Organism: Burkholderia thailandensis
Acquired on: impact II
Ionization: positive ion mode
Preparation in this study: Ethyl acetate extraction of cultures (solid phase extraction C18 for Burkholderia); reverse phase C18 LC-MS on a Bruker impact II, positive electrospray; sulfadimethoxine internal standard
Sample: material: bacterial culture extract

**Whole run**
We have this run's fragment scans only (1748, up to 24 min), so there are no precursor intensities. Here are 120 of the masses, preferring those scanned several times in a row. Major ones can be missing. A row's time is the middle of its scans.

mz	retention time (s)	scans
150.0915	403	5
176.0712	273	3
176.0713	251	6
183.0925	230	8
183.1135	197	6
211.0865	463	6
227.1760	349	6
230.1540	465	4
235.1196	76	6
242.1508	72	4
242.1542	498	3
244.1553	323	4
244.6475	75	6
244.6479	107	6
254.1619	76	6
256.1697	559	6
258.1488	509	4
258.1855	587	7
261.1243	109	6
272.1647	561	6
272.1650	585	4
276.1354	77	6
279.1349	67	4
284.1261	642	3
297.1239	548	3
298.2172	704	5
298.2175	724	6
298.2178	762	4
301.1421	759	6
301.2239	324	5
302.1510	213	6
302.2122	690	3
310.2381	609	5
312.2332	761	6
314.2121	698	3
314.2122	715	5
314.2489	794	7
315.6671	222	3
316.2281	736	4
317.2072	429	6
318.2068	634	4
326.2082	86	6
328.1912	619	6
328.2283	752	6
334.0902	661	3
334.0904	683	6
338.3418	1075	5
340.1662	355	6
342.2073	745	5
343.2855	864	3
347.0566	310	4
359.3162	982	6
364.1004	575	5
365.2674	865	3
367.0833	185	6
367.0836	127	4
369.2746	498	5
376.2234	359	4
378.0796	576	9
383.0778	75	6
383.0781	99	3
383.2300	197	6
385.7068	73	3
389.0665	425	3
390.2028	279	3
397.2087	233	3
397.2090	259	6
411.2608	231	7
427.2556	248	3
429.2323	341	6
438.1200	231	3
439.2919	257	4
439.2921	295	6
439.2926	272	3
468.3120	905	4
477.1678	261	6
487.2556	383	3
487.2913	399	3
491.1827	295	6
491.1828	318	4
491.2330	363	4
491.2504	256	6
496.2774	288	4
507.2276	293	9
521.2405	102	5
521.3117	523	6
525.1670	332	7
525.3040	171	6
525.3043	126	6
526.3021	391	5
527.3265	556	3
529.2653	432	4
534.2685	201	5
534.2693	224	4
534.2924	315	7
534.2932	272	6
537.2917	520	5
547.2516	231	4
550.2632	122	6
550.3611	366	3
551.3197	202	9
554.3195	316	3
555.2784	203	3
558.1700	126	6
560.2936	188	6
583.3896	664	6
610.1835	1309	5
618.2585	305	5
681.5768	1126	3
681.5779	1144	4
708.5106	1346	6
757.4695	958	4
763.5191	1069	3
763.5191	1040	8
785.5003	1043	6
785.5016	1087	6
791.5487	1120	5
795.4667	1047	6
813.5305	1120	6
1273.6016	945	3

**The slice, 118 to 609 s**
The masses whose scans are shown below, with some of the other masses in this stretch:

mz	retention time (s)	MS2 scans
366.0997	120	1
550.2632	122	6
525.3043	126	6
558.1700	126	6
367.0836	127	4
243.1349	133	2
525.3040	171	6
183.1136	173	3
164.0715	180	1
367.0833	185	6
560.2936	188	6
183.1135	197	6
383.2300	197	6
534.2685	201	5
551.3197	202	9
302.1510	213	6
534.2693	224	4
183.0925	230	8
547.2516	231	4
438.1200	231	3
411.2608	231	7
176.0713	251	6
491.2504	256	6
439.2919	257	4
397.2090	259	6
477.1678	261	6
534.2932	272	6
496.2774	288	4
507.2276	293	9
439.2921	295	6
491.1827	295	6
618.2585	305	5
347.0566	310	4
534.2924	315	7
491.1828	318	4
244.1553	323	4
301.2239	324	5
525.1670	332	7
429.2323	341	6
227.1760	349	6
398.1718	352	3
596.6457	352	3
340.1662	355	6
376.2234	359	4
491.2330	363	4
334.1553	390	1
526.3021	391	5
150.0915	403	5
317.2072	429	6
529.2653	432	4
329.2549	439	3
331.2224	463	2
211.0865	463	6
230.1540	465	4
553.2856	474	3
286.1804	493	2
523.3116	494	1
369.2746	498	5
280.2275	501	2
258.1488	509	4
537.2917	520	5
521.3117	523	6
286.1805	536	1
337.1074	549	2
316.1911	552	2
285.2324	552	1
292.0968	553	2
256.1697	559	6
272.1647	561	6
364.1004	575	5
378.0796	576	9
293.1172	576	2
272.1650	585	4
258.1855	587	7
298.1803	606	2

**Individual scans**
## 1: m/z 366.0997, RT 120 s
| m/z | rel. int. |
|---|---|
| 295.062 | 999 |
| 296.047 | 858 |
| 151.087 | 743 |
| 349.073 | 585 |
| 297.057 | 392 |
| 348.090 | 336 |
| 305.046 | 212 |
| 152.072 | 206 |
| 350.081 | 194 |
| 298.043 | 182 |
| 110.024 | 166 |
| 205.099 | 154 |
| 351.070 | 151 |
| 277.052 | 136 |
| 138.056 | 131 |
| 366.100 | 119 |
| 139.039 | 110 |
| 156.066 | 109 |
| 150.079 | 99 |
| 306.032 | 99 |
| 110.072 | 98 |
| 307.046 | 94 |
Best ion formula, uncertain: C14H22Cl2N3O4+. (p = 0.51).
Annotated peaks: m/z 110.024 C5H4NO2+ | m/z 110.072 C5H8N3+ | m/z 138.056 C7H8NO2+ | m/z 139.039 C7H7O3+ | m/z 150.079 C5H13ClN3+ | m/z 151.087 C8H11N2O+ | m/z 152.072 C8H10NO2+ | m/z 156.066 C7H10NO3+ | m/z 277.052 C11H15Cl2N2O2+ | m/z 295.062 C11H17Cl2N2O3+ | m/z 296.047 C11H16Cl2NO4+ | m/z 305.046 C12H15Cl2N2O3+ | m/z 306.032 C12H14Cl2NO4+ | m/z 348.090 C14H20Cl2N3O3+ | m/z 349.073 C14H19Cl2N2O4+ | m/z 366.100 precursor

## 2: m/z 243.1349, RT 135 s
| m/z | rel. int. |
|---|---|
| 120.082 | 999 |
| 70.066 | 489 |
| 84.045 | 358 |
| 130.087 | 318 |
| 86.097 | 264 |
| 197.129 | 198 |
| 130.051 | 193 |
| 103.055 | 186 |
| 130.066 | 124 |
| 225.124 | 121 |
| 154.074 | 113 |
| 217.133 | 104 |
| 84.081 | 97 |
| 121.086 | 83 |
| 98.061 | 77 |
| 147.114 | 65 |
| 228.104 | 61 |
Likely formula C11H18N2O4 ([M+H]+, ion C11H19N2O4+). (p = 0.86). Likely class: Carboxylic acids and derivatives.
Annotated peaks: m/z 70.066 C4H8N+ | m/z 84.045 C4H6NO+ | m/z 84.081 C5H10N+ | m/z 86.097 C5H12N+ | m/z 98.061 C5H8NO+ | m/z 103.055 C8H7+ | m/z 120.082 C8H10N+ | m/z 130.051 C5H8NO3+ | m/z 130.066 C9H8N+ | m/z 130.087 C6H12NO2+ | m/z 147.114 C6H15N2O2+ | m/z 197.129 C10H17N2O2+ | m/z 225.124 C11H17N2O3+
Structure candidates for C11H18N2O4 [M+H]+, most likely first: CC(C)CC1NC(=O)C(CCC(=O)O)NC1=O, p=0.13 | none of these, p=0.87

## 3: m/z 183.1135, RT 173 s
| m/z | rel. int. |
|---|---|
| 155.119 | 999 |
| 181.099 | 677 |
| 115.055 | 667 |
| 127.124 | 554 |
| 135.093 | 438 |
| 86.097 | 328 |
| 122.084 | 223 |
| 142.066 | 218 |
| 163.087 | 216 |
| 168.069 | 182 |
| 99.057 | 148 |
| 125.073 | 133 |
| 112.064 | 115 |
Likely formula C9H14N2O2 ([M+H]+, ion C9H15N2O2+). (p = 0.94). Likely class: Carboxylic acids and derivatives.
Annotated peaks: m/z 86.097 C5H12N+ | m/z 125.073 C6H9N2O+ | m/z 127.124 C7H15N2+ | m/z 135.093 C8H11N2+ | m/z 155.119 C8H15N2O+

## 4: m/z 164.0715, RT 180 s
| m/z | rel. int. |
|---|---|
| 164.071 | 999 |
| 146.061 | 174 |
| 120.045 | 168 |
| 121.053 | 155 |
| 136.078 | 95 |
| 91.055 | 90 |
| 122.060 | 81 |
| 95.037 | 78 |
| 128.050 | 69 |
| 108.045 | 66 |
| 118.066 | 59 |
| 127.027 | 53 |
Ion formula C9H10NO2+; adduct and structure open. (p = 0.93).
Annotated peaks: m/z 91.055 C7H7+ | m/z 108.045 C6H6NO+ | m/z 118.066 C8H8N+ | m/z 120.045 C7H6NO+ | m/z 122.060 C7H8NO+ | m/z 128.050 C9H6N+ | m/z 146.061 C9H8NO+ | m/z 164.071 precursor

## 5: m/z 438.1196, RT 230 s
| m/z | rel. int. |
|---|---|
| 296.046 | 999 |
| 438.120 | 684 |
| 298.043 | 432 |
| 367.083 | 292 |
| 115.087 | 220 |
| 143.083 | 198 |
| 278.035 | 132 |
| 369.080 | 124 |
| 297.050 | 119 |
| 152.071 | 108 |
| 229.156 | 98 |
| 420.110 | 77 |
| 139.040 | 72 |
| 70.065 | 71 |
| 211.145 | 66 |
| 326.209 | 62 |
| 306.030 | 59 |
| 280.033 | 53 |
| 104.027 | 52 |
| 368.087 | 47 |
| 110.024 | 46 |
[M+H]+ of C17H25Cl2N3O6; a weak lead is Bactobolin D, CC(N)C(=O)NC(C)C(=O)NC1C2CC(O)CC(O)=C2C(=O)OC1(C)C(Cl)Cl or something close to it. (p = 0.63).
Annotated peaks: m/z 70.065 C4H8N+ | m/z 104.027 C4H7ClN+ | m/z 110.024 C5H4NO2+ | m/z 115.087 C5H11N2O+ | m/z 139.040 C7H7O3+ | m/z 143.083 C6H11N2O2+ | m/z 152.071 C8H10NO2+ | m/z 211.145 C11H19N2O2+ | m/z 229.156 C11H21N2O3+ | m/z 278.035 C11H14Cl2NO3+ | m/z 280.033 C8H11ClN3O6+ | m/z 296.046 C11H16Cl2NO4+ | m/z 298.043 C14H14Cl2NO2+ | m/z 306.030 C12H14Cl2NO4+ | m/z 367.083 C14H21Cl2N2O5+ | m/z 420.110 C17H24Cl2N3O5+ | m/z 438.120 precursor

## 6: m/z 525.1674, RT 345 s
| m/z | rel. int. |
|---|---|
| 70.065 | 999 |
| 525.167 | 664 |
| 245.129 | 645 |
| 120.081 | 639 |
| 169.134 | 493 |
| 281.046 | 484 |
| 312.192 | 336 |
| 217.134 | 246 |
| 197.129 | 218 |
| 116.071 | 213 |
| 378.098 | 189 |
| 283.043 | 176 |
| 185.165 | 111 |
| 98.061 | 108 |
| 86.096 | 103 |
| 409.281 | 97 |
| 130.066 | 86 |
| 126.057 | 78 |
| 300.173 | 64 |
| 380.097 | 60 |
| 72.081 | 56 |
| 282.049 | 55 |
Low-mass fragments fit 130.066 C9H8N+, 126.057 C6H8NO2+, 120.081 C8H10N+, 116.071 C5H10NO2+, 86.096 C5H12N+, 72.081 C4H10N+, 70.065 C4H8N+. Often a marker: 120.081 (phenylalanine immonium), 70.065 (proline immonium); isomers are possible. No formula scored well. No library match.

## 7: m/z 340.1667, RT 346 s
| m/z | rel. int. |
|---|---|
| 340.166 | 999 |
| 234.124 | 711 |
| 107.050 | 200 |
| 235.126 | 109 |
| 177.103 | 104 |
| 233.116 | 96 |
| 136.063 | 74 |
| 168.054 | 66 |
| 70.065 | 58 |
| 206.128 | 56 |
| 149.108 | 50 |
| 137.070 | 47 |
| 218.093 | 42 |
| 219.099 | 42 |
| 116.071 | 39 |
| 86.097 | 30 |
Likely formula C19H21N3O3 ([M+H]+, ion C19H22N3O3+). This scan alone may not settle the call. (p = 0.74).
Annotated peaks: m/z 70.065 C4H8N+ | m/z 86.097 C5H12N+ | m/z 107.050 C7H7O+ | m/z 116.071 C5H10NO2+ | m/z 149.108 C9H13N2+ | m/z 177.103 C10H13N2O+ | m/z 206.128 C11H16N3O+ | m/z 218.093 C11H12N3O2+ | m/z 234.124 C12H16N3O2+ | m/z 340.166 precursor

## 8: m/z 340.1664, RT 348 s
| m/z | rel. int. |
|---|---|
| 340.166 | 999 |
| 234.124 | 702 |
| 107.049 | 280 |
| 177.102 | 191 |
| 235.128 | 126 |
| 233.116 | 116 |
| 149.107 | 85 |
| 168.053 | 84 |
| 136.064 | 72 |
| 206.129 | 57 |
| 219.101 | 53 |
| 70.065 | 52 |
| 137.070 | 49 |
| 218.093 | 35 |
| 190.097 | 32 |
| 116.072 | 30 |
Likely formula C19H21N3O3 ([M+H]+, ion C19H22N3O3+). This scan alone may not settle the call. (p = 0.76).
Annotated peaks: m/z 70.065 C4H8N+ | m/z 107.049 C7H7O+ | m/z 116.072 C5H10NO2+ | m/z 137.070 C7H9N2O+ | m/z 149.107 C9H13N2+ | m/z 177.102 C10H13N2O+ | m/z 190.097 C10H12N3O+ | m/z 206.129 C11H16N3O+ | m/z 218.093 C11H12N3O2+ | m/z 234.124 C12H16N3O2+ | m/z 340.166 precursor

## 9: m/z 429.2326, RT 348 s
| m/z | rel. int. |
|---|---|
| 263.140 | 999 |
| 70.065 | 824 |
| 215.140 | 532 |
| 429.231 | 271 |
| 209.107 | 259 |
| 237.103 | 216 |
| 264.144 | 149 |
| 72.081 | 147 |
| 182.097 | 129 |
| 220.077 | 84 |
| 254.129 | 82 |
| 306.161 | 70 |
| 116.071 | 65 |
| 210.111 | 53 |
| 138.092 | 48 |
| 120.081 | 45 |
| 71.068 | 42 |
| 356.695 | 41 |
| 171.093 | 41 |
Low-mass fragments fit 116.071 C5H10NO2+, 72.081 C4H10N+, 70.065 C4H8N+. Often a marker: 70.065 (proline immonium); isomers are possible. No formula scored well. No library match.

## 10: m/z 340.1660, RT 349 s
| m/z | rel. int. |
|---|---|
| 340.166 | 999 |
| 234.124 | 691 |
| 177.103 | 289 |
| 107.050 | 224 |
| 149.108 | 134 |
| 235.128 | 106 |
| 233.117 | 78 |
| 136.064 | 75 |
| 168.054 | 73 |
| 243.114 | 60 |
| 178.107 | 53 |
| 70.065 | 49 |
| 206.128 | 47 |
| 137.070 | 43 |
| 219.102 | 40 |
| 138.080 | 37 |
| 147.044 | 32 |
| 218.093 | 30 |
Likely formula C19H21N3O3 ([M+H]+, ion C19H22N3O3+). This scan alone may not settle the call. (p = 0.75).
Annotated peaks: m/z 70.065 C4H8N+ | m/z 107.050 C7H7O+ | m/z 147.044 C9H7O2+ | m/z 149.108 C9H13N2+ | m/z 177.103 C10H13N2O+ | m/z 206.128 C11H16N3O+ | m/z 218.093 C11H12N3O2+ | m/z 219.102 C13H15O3+ | m/z 233.117 C14H17O3+ | m/z 234.124 C12H16N3O2+ | m/z 243.114 C14H15N2O2+ | m/z 340.166 precursor

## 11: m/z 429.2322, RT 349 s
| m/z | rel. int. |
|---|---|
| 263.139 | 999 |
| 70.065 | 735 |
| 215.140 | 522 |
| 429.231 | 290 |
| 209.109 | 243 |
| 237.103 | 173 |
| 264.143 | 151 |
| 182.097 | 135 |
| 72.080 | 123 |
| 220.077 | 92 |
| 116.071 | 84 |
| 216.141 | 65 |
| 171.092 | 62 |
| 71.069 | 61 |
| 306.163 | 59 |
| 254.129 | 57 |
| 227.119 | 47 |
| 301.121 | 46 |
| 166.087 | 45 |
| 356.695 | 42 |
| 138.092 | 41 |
Low-mass fragments fit 116.071 C5H10NO2+, 72.080 C4H10N+, 70.065 C4H8N+. Often a marker: 70.065 (proline immonium); isomers are possible. No formula scored well. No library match.

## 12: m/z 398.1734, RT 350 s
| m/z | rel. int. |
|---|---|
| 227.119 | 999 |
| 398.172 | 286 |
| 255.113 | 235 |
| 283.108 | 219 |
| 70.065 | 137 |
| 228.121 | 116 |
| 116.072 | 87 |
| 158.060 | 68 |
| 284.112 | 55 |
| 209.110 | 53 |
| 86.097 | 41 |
Likely formula C21H23N3O5 ([M+H]+, ion C21H24N3O5+). This scan alone may not settle the call. (p = 0.78).
Annotated peaks: m/z 70.065 C4H8N+ | m/z 86.097 C5H12N+ | m/z 116.072 C5H10NO2+ | m/z 158.060 C10H8NO+ | m/z 209.110 C14H13N2+ | m/z 227.119 C14H15N2O+ | m/z 255.113 C15H15N2O2+ | m/z 283.108 C16H15N2O3+ | m/z 398.172 precursor
Structure candidates for C21H23N3O5 [M+H]+, most likely first: O=C(Cc1c[nH]c2ccccc12)C(=O)N1CCCC1C(=O)N1CCCC1C(=O)O (in silico), p=0.15 | none of these, p=0.85

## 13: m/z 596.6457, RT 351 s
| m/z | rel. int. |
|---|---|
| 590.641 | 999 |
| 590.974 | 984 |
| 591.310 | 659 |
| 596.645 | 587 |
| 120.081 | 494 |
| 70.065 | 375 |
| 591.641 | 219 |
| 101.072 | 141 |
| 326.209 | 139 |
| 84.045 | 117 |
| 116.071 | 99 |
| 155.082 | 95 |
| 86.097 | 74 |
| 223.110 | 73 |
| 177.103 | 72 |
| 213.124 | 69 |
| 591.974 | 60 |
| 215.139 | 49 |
Low-mass fragments fit 120.081 C8H10N+, 116.071 C5H10NO2+, 101.072 C4H9N2O+, 86.097 C5H12N+, 84.045 C4H6NO+, 70.065 C4H8N+. Often a marker: 120.081 (phenylalanine immonium), 70.065 (proline immonium); isomers are possible. No formula scored well. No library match.

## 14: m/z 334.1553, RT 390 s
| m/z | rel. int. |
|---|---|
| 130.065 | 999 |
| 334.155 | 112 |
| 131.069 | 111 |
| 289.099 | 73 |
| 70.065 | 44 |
Likely formula C20H19N3O2 ([M+H]+, ion C20H20N3O2+). (p = 0.90).
Annotated peaks: m/z 70.065 C4H8N+ | m/z 130.065 C9H8N+ | m/z 289.099 C18H13N2O2+ | m/z 334.155 precursor

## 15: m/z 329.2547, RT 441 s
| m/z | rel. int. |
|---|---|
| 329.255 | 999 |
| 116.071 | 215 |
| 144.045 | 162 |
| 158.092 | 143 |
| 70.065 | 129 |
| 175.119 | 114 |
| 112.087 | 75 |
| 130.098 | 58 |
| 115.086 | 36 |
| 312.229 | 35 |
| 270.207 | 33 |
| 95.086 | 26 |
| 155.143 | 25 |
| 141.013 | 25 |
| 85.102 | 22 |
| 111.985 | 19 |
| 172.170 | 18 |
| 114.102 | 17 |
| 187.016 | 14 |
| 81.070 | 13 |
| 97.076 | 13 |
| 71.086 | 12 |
[M+H]+ of C16H32N4O3; a weak lead is C10:0 N-Acyl Arginine, CCCCCCCCCC(=O)NC(CCCNC(=N)N)C(=O)O or something close to it. The candidate was generated in silico. (p = 0.50).
Annotated peaks: m/z 70.065 C4H8N+ | m/z 71.086 C5H11+ | m/z 81.070 C6H9+ | m/z 85.102 C6H13+ | m/z 95.086 C7H11+ | m/z 97.076 C5H9N2+ | m/z 112.087 C5H10N3+ | m/z 114.102 C5H12N3+ | m/z 115.086 C5H11N2O+ | m/z 116.071 C5H10NO2+ | m/z 130.098 C5H12N3O+ | m/z 144.045 C9H6NO+ | m/z 155.143 C10H19O+ | m/z 158.092 C6H12N3O2+ | m/z 172.170 C10H22NO+ | m/z 175.119 C6H15N4O2+ | m/z 270.207 C15H28NO3+ | m/z 312.229 C16H30N3O3+ | m/z 329.255 precursor

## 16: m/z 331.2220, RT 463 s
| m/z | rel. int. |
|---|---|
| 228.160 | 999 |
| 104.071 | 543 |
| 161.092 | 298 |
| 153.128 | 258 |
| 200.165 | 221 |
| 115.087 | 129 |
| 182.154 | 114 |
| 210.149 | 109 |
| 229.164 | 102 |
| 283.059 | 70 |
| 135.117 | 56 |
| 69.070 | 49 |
Best ion formula, uncertain: C16H31N2O5+. (p = 0.69).
Annotated peaks: m/z 69.070 C5H9+ | m/z 104.071 C4H10NO2+ | m/z 115.087 C5H11N2O+ | m/z 135.117 C10H15+ | m/z 153.128 C10H17O+ | m/z 161.092 C6H13N2O3+ | m/z 182.154 C11H20NO+ | m/z 200.165 C11H22NO2+ | m/z 210.149 C12H20NO2+ | m/z 228.160 C12H22NO3+
Structure candidates for C16H30N2O5 [M+H]+, most likely first: CCCCCCCC(O)CC(=O)NCC(=O)NC(CC)C(=O)O (in silico), p=0.12 | none of these, p=0.88

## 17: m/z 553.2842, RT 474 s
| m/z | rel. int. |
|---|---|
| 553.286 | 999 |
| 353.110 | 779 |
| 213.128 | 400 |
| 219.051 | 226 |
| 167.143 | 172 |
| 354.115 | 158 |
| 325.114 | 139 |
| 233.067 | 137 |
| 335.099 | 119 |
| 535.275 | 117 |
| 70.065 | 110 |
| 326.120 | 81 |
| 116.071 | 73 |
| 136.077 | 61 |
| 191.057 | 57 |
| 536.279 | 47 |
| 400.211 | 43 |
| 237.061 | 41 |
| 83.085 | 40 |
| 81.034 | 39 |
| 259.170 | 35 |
Precursor loses H2O to 535.275. Low-mass fragments fit 116.071 C5H10NO2+, 83.085 C6H11+, 70.065 C4H8N+. No formula scored well. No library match.

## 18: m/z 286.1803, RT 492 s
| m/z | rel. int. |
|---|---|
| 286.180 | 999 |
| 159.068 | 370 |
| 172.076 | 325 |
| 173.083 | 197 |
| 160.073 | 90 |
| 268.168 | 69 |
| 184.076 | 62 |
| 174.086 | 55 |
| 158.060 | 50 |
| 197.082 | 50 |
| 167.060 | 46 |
Best ion formula, uncertain: C18H24NO2+. This spectrum alone may not be enough to confirm it. (p = 0.63).
Annotated peaks: m/z 158.060 C10H8NO+ | m/z 172.076 C11H10NO+ | m/z 184.076 C12H10NO+ | m/z 286.180 precursor
Structure candidates for C18H23NO2 [M+H]+, most likely first: 1-hydroxy-2-(non-1-en-1-yl)quinolin-4-one, CCCCCCCC=Cc1cc(=O)c2ccccc2n1O, p=0.18 | none of these, p=0.82

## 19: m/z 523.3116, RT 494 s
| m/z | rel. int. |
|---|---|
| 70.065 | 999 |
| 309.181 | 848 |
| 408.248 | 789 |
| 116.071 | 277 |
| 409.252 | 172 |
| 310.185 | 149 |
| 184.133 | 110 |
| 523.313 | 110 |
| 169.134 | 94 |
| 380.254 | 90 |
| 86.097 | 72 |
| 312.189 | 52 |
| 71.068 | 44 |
Likely formula C26H42N4O7 ([M+H]+, ion C26H43N4O7+). (p = 0.96).
Annotated peaks: m/z 70.065 C4H8N+ | m/z 86.097 C5H12N+ | m/z 116.071 C5H10NO2+ | m/z 169.134 C9H17N2O+ | m/z 184.133 C10H18NO2+ | m/z 309.181 C16H25N2O4+ | m/z 380.254 C20H34N3O4+ | m/z 408.248 C21H34N3O5+ | m/z 523.313 precursor

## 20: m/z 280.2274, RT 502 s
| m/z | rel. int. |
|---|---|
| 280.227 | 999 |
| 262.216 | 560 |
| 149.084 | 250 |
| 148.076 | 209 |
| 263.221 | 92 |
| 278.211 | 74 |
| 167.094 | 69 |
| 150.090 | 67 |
Likely formula C17H29NO2 ([M+H]+, ion C17H30NO2+). (p = 0.88).
Annotated peaks: m/z 148.076 C9H10NO+ | m/z 262.216 C17H28NO+ | m/z 280.227 precursor

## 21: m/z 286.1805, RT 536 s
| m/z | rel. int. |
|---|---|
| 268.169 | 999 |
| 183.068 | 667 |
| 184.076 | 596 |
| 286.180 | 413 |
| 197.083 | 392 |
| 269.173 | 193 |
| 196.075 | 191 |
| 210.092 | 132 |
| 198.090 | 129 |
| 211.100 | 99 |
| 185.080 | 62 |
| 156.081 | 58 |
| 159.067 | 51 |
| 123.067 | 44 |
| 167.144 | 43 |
Formula C18H23NO2 ([M+H]+), rings plus double bonds: 8. No structure assigned.
Annotated peaks: m/z 156.081 C11H10N+ | m/z 167.144 C11H19O+ | m/z 184.076 C12H10NO+ | m/z 268.169 C18H22NO+ | m/z 286.180 precursor

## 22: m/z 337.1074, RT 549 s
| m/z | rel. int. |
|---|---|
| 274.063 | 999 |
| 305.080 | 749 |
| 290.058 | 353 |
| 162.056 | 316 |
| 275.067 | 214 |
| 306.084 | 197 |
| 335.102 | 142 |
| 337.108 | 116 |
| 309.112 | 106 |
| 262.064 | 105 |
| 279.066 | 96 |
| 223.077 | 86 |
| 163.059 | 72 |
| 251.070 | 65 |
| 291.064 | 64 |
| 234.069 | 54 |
Ion formula C20H17O5+; adduct and structure open. (p = 0.97).
Annotated peaks: m/z 223.077 C15H11O2+ | m/z 251.070 C16H11O3+ | m/z 279.066 C17H11O4+ | m/z 305.080 C19H13O4+ | m/z 309.112 C19H17O4+

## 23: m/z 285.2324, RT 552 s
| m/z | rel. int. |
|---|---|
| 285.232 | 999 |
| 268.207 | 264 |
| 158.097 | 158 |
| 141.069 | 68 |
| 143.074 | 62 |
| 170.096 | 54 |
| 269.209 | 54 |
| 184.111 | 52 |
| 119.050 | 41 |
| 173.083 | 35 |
Best ion formula, uncertain: C19H29N2+. (p = 0.89).
Annotated peaks: m/z 141.069 C11H9+ | m/z 158.097 C11H12N+ | m/z 170.096 C12H12N+ | m/z 268.207 C19H26N+ | m/z 285.232 precursor

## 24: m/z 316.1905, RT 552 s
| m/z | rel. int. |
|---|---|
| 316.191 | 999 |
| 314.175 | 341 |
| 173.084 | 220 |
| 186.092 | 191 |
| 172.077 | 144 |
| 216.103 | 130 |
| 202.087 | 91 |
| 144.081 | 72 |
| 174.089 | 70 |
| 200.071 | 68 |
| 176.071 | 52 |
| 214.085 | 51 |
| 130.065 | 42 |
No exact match. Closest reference: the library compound, CCCCCCCCCc1c(C)c(O)c2ccccc2[n+]1[O-] ([M+H]+ 302.2115), shifted by +13.9793 (+O -H2). (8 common, 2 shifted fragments) That gives C19H25NO3 ([M+H]+). The link is tentative.
Annotated peaks: m/z 130.065 C9H8N+ | m/z 144.081 C10H10N+ | m/z 172.077 C11H10NO+ | m/z 176.071 C10H10NO2+ | m/z 186.092 C12H12NO+ | m/z 200.071 C12H10NO2+ | m/z 202.087 C12H12NO2+ | m/z 214.085 C13H12NO2+ | m/z 316.191 precursor

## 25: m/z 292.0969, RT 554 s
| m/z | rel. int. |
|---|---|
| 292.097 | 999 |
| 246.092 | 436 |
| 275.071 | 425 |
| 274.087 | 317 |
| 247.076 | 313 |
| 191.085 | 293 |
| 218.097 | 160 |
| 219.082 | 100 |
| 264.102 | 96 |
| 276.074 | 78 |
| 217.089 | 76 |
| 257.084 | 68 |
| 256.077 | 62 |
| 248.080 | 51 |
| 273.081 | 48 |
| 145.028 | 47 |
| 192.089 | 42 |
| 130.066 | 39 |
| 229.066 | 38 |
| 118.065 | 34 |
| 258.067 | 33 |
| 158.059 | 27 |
Likely formula C18H13NO3 ([M+H]+, ion C18H14NO3+). (p = 0.91).
Annotated peaks: m/z 118.065 C8H8N+ | m/z 130.066 C9H8N+ | m/z 145.028 C9H5O2+ | m/z 191.085 C15H11+ | m/z 218.097 C16H12N+ | m/z 219.082 C16H11O+ | m/z 229.066 C17H9O+ | m/z 246.092 C17H12NO+ | m/z 247.076 C17H11O2+ | m/z 256.077 C18H10NO+ | m/z 264.102 C17H14NO2+ | m/z 274.087 C18H12NO2+ | m/z 275.071 C18H11O3+ | m/z 292.097 precursor

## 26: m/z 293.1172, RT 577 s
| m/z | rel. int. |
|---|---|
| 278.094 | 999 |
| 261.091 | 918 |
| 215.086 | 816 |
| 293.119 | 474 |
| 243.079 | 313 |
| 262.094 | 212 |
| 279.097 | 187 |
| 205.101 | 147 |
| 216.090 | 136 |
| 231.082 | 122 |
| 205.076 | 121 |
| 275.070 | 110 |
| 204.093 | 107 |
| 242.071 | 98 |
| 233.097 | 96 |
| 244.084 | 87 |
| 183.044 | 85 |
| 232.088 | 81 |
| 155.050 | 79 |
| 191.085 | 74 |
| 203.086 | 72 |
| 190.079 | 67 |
Likely formula C19H16O3 ([M+H]+, ion C19H17O3+). (p = 1.00). Likely class: Benzene and substituted derivatives.
Annotated peaks: m/z 155.050 C11H7O+ | m/z 183.044 C12H7O2+ | m/z 191.085 C15H11+ | m/z 203.086 C16H11+ | m/z 205.101 C16H13+ | m/z 215.086 C17H11+ | m/z 231.082 C17H11O+ | m/z 233.097 C17H13O+ | m/z 243.079 C18H11O+ | m/z 261.091 C18H13O2+ | m/z 293.119 precursor

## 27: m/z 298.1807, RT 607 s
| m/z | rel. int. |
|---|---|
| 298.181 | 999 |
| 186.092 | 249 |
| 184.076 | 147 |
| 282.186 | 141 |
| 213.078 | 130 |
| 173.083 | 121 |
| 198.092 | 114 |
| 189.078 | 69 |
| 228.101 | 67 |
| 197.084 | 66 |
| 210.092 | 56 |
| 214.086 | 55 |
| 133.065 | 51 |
Formula C19H23NO2 ([M+H]+), rings plus double bonds: 9. No structure assigned.
Annotated peaks: m/z 133.065 C9H9O+ | m/z 184.076 C12H10NO+ | m/z 186.092 C12H12NO+ | m/z 198.092 C13H12NO+ | m/z 210.092 C14H12NO+ | m/z 214.086 C13H12NO2+ | m/z 228.101 C14H14NO2+ | m/z 298.181 precursor

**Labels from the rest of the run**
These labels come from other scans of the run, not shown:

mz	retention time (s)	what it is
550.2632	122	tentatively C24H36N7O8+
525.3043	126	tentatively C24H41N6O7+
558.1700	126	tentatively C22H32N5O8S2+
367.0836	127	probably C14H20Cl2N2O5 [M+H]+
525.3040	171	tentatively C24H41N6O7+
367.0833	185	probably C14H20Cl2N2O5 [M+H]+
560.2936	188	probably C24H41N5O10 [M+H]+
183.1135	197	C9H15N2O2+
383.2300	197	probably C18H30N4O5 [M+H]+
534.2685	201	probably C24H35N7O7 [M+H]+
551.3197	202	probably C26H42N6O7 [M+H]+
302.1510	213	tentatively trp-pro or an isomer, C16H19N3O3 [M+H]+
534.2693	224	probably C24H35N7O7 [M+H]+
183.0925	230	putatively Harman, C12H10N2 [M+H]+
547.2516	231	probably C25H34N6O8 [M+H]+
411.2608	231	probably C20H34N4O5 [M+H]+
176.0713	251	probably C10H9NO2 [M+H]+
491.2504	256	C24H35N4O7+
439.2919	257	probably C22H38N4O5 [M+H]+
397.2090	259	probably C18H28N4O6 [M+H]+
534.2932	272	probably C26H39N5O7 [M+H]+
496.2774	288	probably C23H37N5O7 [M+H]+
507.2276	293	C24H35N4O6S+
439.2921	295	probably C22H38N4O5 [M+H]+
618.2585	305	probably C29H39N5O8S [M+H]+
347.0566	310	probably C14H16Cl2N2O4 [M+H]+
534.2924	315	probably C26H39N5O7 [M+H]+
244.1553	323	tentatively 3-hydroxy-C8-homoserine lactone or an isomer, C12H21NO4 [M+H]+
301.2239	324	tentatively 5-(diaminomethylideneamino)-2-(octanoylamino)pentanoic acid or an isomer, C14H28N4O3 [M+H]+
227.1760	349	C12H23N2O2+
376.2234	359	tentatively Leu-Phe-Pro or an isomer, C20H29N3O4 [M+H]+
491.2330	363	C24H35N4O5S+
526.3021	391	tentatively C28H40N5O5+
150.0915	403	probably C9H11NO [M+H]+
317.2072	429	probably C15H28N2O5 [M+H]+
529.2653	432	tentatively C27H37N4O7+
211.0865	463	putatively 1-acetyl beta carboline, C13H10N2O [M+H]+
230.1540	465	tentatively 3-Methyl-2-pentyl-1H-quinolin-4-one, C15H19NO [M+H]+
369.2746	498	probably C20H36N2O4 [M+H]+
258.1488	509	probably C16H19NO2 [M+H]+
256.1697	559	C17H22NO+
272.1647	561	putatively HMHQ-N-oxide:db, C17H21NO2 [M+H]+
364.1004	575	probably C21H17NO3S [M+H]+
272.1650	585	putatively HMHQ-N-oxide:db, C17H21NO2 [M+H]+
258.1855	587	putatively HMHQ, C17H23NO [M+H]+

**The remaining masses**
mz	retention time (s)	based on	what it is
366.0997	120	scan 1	tentatively C14H22Cl2N3O4+
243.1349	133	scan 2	probably C11H18N2O4 [M+H]+
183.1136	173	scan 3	probably C9H14N2O2 [M+H]+
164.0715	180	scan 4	C9H10NO2+
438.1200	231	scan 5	tentatively Bactobolin D or an isomer, C17H25Cl2N3O6 [M+H]+
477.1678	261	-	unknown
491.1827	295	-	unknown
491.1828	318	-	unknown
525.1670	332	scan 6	unknown
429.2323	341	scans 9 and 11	unknown
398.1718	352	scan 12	probably C21H23N3O5 [M+H]+
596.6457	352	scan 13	unknown
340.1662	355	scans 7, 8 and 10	probably C19H21N3O3 [M+H]+
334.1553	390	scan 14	probably C20H19N3O2 [M+H]+
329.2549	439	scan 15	tentatively C10:0 N-Acyl Arginine or an isomer, C16H32N4O3 [M+H]+
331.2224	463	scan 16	tentatively C16H31N2O5+
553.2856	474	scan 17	unknown
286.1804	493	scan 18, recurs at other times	tentatively C18H24NO2+ (perhaps background, or a peak's tail)
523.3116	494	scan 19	probably C26H42N4O7 [M+H]+
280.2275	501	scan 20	probably C17H29NO2 [M+H]+
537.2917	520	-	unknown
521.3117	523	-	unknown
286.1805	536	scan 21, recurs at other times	probably C18H23NO2 [M+H]+ (perhaps background, or a peak's tail)
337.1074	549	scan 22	C20H17O5+
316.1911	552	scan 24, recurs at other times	probably C19H25NO3 [M+H]+ (perhaps background, or a peak's tail)
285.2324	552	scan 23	tentatively C19H29N2+
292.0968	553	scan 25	probably C18H13NO3 [M+H]+
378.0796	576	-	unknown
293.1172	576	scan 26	probably C19H16O3 [M+H]+
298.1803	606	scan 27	probably C19H23NO2 [M+H]+